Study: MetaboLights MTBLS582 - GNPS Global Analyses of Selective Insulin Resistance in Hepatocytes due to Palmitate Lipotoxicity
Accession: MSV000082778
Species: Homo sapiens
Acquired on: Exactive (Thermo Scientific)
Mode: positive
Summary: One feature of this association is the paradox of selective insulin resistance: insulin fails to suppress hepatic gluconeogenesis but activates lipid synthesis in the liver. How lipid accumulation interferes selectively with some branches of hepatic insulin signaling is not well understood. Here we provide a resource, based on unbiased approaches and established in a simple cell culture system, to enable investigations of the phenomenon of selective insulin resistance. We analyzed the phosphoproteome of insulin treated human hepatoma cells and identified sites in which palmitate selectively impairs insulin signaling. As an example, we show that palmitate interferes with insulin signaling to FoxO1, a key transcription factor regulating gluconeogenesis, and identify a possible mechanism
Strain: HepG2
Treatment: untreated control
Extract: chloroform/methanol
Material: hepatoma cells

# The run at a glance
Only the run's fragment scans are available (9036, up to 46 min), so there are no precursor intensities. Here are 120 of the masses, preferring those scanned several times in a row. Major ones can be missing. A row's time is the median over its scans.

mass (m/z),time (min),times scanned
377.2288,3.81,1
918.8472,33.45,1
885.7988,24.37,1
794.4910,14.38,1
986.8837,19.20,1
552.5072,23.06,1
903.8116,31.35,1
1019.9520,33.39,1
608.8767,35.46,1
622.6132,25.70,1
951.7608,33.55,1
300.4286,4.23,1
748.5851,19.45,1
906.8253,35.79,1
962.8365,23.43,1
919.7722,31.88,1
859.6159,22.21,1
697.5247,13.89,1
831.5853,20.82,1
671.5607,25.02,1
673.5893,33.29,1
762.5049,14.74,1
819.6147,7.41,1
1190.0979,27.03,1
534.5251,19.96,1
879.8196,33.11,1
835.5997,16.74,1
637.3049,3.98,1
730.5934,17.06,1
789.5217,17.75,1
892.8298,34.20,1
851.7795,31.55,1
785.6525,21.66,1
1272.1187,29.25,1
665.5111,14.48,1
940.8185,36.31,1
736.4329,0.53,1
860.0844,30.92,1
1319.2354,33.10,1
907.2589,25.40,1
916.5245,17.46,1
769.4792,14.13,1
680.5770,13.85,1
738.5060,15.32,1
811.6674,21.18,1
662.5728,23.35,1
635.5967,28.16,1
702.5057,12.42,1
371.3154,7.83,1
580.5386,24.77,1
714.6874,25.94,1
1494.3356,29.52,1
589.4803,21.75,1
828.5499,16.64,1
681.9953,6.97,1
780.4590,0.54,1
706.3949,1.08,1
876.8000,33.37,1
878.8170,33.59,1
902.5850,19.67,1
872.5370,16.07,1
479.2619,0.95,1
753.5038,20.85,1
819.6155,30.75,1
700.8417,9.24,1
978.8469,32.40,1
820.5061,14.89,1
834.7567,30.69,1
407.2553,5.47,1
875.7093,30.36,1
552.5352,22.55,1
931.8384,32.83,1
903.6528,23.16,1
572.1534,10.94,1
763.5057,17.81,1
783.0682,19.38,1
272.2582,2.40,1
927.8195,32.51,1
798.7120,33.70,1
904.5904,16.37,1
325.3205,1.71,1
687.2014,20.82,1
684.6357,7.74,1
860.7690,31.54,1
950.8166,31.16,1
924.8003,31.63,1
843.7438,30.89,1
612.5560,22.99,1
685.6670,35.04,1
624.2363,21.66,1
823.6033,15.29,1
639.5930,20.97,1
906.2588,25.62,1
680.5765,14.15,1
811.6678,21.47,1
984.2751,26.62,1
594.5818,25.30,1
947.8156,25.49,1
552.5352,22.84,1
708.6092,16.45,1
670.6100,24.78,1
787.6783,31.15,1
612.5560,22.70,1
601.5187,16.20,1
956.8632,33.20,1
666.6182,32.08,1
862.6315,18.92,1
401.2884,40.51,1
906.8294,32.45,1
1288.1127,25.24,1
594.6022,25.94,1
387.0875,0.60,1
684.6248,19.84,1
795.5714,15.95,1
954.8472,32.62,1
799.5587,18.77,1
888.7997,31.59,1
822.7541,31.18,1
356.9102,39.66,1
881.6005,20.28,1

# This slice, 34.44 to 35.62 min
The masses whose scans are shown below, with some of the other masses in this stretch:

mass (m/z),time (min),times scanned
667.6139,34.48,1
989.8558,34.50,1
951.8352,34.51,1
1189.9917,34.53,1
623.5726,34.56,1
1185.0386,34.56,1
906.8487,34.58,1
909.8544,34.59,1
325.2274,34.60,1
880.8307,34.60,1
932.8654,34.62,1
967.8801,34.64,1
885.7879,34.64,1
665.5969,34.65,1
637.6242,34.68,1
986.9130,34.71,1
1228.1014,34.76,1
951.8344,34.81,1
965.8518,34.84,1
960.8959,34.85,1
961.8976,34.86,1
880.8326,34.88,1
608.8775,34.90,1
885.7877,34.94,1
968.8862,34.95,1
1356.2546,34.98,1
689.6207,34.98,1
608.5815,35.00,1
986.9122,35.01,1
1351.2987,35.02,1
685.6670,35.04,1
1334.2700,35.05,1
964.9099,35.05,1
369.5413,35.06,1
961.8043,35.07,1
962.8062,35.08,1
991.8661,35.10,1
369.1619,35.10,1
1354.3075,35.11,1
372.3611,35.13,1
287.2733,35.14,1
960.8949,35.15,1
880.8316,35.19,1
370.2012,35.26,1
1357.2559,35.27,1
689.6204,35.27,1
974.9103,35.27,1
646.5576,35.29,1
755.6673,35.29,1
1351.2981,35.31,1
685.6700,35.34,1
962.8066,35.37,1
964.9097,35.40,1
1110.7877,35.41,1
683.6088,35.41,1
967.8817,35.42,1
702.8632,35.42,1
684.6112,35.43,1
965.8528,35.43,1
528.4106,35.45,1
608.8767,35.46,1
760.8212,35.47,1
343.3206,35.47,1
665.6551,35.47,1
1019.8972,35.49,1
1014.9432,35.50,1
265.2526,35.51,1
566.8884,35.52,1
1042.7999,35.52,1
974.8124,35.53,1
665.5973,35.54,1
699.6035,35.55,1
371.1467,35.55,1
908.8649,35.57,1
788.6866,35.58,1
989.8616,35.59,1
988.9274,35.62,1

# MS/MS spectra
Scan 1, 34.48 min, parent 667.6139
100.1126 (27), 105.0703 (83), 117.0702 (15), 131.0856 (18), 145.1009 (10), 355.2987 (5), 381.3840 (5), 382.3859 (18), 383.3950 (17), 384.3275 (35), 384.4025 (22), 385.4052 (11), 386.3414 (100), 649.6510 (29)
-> Tentative composition C44H79N2O2+. Another ion of the same compound would help confirm this.
Peaks:
384.3275: C26H42NO+
145.1009: C11H13+
131.0856: C10H11+
117.0702: C9H9+
105.0703: C8H9+
100.1126: C6H14N+

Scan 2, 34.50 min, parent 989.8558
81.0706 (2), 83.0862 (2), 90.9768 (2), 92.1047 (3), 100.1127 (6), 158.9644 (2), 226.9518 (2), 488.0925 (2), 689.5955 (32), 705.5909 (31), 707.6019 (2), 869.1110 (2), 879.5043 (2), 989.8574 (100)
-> Small ions: 100.1127 C6H14N+, 83.0862 C6H11+, 81.0706 C6H9+.

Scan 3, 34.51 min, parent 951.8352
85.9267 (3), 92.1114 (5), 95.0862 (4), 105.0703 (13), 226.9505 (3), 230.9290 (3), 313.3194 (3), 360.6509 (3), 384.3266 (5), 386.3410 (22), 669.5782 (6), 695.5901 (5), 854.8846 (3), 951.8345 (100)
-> Composition C60H112NaO6+; not identified further. Another ion of the same compound would help confirm this.

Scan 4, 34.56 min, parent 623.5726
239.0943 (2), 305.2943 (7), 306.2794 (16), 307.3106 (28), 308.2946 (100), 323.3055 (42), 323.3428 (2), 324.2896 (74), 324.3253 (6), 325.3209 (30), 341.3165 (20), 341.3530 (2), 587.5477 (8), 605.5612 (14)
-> Likely formula C38H74N2O4 ([M+H]+, ion C38H75N2O4+).

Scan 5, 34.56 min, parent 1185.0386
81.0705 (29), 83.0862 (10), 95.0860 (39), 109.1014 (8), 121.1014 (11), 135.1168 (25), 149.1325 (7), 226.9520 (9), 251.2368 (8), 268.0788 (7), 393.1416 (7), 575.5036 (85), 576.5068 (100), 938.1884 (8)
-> Small ions: 149.1325 C11H17+, 135.1168 C10H15+, 121.1014 C9H13+, 109.1014 C8H13+, 95.0860 C7H11+, 83.0862 C6H11+, 81.0705 C6H9+.

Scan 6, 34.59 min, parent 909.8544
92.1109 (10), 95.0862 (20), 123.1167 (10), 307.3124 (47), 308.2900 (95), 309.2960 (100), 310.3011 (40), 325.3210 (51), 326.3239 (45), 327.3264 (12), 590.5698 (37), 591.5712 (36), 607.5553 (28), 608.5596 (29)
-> Small ions: 95.0862 C7H11+.

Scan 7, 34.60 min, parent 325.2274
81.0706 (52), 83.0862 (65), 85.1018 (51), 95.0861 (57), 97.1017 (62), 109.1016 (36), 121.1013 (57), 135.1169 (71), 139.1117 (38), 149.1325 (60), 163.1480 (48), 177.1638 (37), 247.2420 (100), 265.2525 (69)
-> Composition C21H29N2O+; not identified further.
Peaks:
177.1638: C13H21+
163.1480: C12H19+
149.1325: C11H17+
139.1117: C9H15O+
135.1169: C10H15+
121.1013: C9H13+
109.1016: C8H13+
97.1017: C7H13+
95.0861: C7H11+
85.1018: C6H13+
83.0862: C6H11+
81.0706: C6H9+

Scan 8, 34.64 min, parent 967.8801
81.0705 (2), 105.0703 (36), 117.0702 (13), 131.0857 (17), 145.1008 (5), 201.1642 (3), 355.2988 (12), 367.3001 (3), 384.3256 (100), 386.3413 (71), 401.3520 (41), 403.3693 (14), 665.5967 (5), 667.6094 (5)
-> Small ions: 131.0857 C10H11+, 117.0702 C9H9+, 105.0703 C8H9+.

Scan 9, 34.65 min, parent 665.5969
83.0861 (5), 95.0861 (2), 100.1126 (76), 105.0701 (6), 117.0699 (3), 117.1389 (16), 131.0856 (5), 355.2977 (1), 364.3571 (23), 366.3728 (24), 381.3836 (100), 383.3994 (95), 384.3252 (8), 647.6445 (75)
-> Small ions: 117.1389 C6H17N2+, 105.0701 C8H9+, 100.1126 C6H14N+.

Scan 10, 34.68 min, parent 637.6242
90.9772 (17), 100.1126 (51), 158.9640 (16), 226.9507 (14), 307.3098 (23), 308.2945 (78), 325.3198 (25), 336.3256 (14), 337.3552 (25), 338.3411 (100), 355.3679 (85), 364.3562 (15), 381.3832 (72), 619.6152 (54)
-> Precursor loses H2O to 619.6152. Small ions: 100.1126 C6H14N+.

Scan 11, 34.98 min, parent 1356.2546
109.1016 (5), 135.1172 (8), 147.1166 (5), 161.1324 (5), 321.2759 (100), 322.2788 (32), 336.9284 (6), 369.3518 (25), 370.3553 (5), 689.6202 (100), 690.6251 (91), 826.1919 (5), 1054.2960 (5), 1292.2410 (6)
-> Small ions: 135.1172 C10H15+, 109.1016 C8H13+.

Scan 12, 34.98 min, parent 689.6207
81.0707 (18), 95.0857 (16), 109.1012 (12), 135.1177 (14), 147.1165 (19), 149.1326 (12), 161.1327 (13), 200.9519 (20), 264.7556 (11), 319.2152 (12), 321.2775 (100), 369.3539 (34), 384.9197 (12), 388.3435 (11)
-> Ranked ion formulas (unconfirmed): C46H82NaO2+, score 0.10. Small ions: 161.1327 C12H17+, 149.1326 C11H17+, 135.1177 C10H15+, 109.1012 C8H13+, 95.0857 C7H11+.

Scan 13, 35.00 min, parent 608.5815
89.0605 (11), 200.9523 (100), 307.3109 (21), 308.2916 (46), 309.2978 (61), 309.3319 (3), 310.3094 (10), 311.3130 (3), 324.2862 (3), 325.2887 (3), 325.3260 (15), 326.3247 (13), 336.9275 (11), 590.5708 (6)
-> Tentative composition C38H75N2O3+. The selected precursor is its M+1 isotope peak.

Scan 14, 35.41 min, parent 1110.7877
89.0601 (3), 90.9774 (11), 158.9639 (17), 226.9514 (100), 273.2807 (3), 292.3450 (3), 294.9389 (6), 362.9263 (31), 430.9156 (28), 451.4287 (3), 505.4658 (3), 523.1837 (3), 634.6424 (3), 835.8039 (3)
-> Likely salt cluster ion.

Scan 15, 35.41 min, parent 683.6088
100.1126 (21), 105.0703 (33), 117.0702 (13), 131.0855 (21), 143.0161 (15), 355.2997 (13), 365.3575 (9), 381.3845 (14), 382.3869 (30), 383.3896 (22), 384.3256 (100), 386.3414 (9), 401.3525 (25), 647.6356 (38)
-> Precursor loses HCl to 647.6356. Small ions: 131.0855 C10H11+, 117.0702 C9H9+, 105.0703 C8H9+, 100.1126 C6H14N+.

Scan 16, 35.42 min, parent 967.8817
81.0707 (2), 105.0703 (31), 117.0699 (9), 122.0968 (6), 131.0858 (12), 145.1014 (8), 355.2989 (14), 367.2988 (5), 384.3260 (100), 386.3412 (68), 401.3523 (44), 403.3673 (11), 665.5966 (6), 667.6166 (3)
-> Small ions: 145.1014 C11H13+, 131.0858 C10H11+, 122.0968 C8H12N+, 117.0699 C9H9+, 105.0703 C8H9+.

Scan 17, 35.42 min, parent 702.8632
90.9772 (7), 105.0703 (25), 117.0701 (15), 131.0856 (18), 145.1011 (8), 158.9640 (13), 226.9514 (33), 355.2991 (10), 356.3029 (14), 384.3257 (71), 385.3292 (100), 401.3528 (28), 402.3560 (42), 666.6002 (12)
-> Small ions: 131.0856 C10H11+, 117.0701 C9H9+, 105.0703 C8H9+.

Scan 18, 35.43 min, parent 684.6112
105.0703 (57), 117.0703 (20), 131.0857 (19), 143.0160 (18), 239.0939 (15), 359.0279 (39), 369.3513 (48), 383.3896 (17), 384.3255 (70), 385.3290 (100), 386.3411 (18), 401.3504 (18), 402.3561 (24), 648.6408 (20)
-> Small ions: 131.0857 C10H11+, 117.0703 C9H9+, 105.0703 C8H9+.

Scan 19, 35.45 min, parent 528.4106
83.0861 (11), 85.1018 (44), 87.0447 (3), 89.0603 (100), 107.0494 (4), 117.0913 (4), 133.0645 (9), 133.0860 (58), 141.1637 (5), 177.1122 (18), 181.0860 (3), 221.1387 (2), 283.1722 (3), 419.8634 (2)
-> [M+NH4]+ of C26H54O9; a weak lead is CCCCCCCCCCOCCOCCOCCOCCOCCOCCOCCOCCO or something close to it. Likely class: Organooxygen compounds.
Peaks:
177.1122: C8H17O4+
141.1637: C10H21+
133.0860: C6H13O3+
133.0645: C9H9O+
107.0494: C7H7O+
89.0603: C4H9O2+
85.1018: C6H13+
83.0861: C6H11+
Chance of each structure for C26H54O9 [M+NH4]+:
CCCCCCCCCCOCCOCCOCCOCCOCCOCCOCCOCCO (0.47)
CC(C)CCCCCCCOCCOCCOCCOCCOCCOCCOCCOCCO (0.08)
CCCCCC(CCC)COCCOCCOCCOCCOCCOCCOCCOCCO (0.04)
other (0.41)

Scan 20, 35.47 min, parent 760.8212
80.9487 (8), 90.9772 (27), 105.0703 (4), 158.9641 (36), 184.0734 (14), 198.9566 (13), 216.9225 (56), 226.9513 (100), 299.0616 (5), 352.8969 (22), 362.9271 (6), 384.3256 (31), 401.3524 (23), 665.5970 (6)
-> Likely salt cluster ion: C10H10O20ClNa12+.

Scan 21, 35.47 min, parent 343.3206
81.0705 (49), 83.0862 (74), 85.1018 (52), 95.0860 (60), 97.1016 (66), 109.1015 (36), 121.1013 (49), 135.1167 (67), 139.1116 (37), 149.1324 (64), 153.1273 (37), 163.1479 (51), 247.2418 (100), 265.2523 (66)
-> Likely formula C21H42O3 ([M+H]+, ion C21H43O3+). Likely class: Fatty Acyls.
Peaks:
163.1479: C12H19+
153.1273: C10H17O+
149.1324: C11H17+
139.1116: C9H15O+
135.1167: C10H15+
121.1013: C9H13+
109.1015: C8H13+
97.1016: C7H13+
95.0860: C7H11+
85.1018: C6H13+
83.0862: C6H11+
81.0705: C6H9+

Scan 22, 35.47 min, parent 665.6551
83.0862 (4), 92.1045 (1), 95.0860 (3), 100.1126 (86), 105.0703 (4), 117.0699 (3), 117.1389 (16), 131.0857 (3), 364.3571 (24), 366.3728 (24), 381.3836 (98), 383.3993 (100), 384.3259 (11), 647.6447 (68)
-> Likely formula C42H84N2O3 ([M+H]+, ion C42H85N2O3+).

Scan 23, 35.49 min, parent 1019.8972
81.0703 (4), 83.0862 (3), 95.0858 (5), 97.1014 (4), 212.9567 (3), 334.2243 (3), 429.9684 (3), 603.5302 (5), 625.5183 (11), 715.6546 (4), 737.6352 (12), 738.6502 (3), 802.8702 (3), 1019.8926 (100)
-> Small ions: 97.1014 C7H13+, 95.0858 C7H11+, 83.0862 C6H11+, 81.0703 C6H9+.

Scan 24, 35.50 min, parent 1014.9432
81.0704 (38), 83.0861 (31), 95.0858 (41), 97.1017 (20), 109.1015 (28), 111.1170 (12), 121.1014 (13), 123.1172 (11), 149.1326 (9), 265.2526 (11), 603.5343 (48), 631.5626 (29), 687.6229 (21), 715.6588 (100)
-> triacylglycerol; TG 62:3; C65H120O6; [M+NH4]+.
Peaks:
265.2526: C18H33O+
149.1326: C11H17+
123.1172: C9H15+
121.1014: C9H13+
111.1170: C8H15+
109.1015: C8H13+
97.1017: C7H13+
95.0858: C7H11+
83.0861: C6H11+
81.0704: C6H9+

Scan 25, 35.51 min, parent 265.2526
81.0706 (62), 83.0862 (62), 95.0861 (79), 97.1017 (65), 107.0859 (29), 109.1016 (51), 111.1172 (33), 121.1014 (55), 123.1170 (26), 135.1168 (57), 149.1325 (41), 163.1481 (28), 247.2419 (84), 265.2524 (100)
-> Composition C18H33O+; not identified further. May be an in-source fragment.
Peaks:
265.2524: C18H33O+ (precursor)
163.1481: C12H19+
149.1325: C11H17+
135.1168: C10H15+
123.1170: C9H15+
121.1014: C9H13+
111.1172: C8H15+
109.1016: C8H13+
107.0859: C8H11+
97.1017: C7H13+
95.0861: C7H11+
83.0862: C6H11+
81.0706: C6H9+

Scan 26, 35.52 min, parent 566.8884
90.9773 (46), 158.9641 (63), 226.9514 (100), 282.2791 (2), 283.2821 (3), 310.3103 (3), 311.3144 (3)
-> Likely salt cluster ion.

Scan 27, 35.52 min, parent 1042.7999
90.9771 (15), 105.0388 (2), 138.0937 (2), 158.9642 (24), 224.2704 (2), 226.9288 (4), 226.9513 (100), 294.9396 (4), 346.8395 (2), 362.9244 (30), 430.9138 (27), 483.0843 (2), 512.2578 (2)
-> Likely salt cluster ion.

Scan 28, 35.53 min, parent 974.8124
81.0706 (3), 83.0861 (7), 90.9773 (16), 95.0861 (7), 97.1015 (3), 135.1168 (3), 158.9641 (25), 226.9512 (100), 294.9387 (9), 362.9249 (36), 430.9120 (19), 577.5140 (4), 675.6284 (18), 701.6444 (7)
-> Likely salt cluster ion.

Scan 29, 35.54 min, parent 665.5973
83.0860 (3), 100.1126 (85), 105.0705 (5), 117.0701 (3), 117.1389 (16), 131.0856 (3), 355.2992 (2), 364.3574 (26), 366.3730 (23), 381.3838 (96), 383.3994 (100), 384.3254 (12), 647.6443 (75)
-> Small ions: 117.1389 C6H17N2+, 105.0705 C8H9+, 100.1126 C6H14N+.

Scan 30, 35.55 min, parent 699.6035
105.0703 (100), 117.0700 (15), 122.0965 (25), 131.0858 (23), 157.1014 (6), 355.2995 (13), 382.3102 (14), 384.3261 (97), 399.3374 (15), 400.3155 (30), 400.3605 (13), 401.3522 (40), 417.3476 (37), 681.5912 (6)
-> Tentative composition C44H79N2O4+.
Peaks:
399.3374: C26H43N2O+
157.1014: C12H13+
131.0858: C10H11+
122.0965: C8H12N+
117.0700: C9H9+
105.0703: C8H9+
Chance of each structure for C44H78N2O4 [M+H]+:
CCCCCCC(O)CC=CCCCCCCCC(=O)NCc1cccc(CNC(=O)CCCCCCCCCCC(O)CCCCCC)c1 (in silico) (0.15)
other (0.85)

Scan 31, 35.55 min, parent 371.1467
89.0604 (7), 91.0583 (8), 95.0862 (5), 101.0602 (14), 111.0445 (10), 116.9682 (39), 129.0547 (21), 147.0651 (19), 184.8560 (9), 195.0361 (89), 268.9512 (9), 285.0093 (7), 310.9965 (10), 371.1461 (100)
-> Likely metal adduct ion.

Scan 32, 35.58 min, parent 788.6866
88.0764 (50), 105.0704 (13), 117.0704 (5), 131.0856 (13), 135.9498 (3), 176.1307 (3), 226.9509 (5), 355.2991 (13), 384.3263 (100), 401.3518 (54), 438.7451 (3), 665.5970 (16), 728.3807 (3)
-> Small ions: 131.0856 C10H11+, 117.0704 C9H9+, 105.0704 C8H9+, 88.0764 C4H10NO+.

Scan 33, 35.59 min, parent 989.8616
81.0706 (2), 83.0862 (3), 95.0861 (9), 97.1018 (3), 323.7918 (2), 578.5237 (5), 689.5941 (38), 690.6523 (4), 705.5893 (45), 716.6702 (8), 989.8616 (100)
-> Small ions: 97.1018 C7H13+, 95.0861 C7H11+, 83.0862 C6H11+, 81.0706 C6H9+.

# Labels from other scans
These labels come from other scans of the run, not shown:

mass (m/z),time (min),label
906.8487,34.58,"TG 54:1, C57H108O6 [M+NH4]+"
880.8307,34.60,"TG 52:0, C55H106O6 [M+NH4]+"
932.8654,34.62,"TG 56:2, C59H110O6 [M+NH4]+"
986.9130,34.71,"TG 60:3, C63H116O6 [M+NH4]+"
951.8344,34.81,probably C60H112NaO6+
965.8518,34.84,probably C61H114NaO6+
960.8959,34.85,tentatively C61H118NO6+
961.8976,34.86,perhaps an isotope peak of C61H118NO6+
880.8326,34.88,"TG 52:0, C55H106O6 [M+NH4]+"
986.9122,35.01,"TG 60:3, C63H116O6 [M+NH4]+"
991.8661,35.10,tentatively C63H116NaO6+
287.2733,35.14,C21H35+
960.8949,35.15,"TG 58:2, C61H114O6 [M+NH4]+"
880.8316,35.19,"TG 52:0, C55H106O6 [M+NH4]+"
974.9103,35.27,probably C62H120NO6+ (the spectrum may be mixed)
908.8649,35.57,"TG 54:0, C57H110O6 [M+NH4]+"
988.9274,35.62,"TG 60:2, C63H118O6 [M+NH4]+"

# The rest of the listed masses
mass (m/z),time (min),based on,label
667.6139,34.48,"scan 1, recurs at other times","tentatively C44H79N2O2+ (perhaps background, or a peak's tail)"
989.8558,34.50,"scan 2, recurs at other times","unknown (perhaps background, or a peak's tail)"
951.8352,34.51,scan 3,probably C60H112NaO6+
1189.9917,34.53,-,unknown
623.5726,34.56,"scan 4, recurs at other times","probably C38H74N2O4 [M+H]+ (perhaps background, or a peak's tail)"
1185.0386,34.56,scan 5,unknown
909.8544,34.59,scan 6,unknown
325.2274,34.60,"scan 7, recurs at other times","C21H29N2O+ (perhaps background, or a peak's tail)"
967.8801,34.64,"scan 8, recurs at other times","unknown (perhaps background, or a peak's tail)"
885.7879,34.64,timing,probably [M+Na]+ of the molecule that gives 880.8307 (TG 52:0)
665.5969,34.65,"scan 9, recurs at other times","unknown (perhaps background, or a peak's tail)"
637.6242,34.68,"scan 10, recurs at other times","unknown (perhaps background, or a peak's tail)"
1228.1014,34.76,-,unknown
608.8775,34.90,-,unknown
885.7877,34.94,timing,probably [M+Na]+ of the molecule that gives 880.8326 (TG 52:0)
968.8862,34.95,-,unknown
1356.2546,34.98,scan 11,unknown
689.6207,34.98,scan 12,unknown
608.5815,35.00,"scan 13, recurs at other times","perhaps an isotope peak of C38H75N2O3+ (perhaps background, or a peak's tail)"
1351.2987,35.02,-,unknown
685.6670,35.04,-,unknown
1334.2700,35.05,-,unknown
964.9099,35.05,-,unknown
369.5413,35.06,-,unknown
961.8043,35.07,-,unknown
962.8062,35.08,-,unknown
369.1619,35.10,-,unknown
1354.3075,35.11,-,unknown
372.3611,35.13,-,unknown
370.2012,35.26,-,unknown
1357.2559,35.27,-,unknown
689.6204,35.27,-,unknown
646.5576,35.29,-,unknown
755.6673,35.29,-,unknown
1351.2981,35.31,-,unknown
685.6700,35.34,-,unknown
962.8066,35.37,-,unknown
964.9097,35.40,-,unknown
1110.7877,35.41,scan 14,probably a salt cluster ion
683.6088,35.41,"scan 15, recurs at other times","unknown (perhaps background, or a peak's tail)"
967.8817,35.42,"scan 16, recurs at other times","unknown (perhaps background, or a peak's tail)"
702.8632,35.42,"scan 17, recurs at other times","unknown (perhaps background, or a peak's tail)"
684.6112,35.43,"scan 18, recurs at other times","unknown (perhaps background, or a peak's tail)"
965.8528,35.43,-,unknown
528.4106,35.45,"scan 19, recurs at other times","tentatively CCCCCCCCCCOCCOCCOCCOCCOCCOCCOCCOCCO or an isomer, C26H54O9 [M+NH4]+, usually a lab contaminant (perhaps background, or a peak's tail)"
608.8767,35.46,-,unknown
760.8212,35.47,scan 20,probably a salt cluster ion
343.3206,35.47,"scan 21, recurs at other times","probably C21H42O3 [M+H]+ (perhaps background, or a peak's tail)"
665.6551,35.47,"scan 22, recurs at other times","probably C42H84N2O3 [M+H]+ (perhaps background, or a peak's tail)"
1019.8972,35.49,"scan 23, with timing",probably [M+Na]+ of the molecule that gives 1014.9432 (TG 62:3)
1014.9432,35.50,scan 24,"TG 62:3, C65H120O6 [M+NH4]+"
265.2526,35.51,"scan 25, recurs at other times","C18H33O+ (perhaps background, or a peak's tail)"
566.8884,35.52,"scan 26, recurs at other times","probably a salt cluster ion (perhaps background, or a peak's tail)"
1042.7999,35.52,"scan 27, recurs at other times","probably a salt cluster ion (perhaps background, or a peak's tail)"
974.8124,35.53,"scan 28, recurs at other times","probably a salt cluster ion (perhaps background, or a peak's tail)"
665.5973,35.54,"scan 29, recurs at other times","unknown (perhaps background, or a peak's tail)"
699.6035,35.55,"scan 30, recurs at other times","tentatively C44H79N2O4+ (perhaps background, or a peak's tail)"
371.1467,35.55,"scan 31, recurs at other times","probably a metal adduct ion (perhaps background, or a peak's tail)"
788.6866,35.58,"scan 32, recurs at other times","unknown (perhaps background, or a peak's tail)"
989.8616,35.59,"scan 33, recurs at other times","unknown (perhaps background, or a peak's tail)"

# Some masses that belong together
- At 34.60 min, 2 masses probably come from one molecule, TG 52:0 (C55H106O6): 880.8307 [M+NH4]+ and 885.7879 [M+Na]+.
- At 34.88 min, 2 masses probably come from one molecule, TG 52:0 (C55H106O6): 880.8326 [M+NH4]+ and 885.7877 [M+Na]+.
- At 35.50 min, 2 masses probably come from one molecule, TG 62:3 (C65H120O6): 1014.9432 [M+NH4]+ and 1019.8972 [M+Na]+.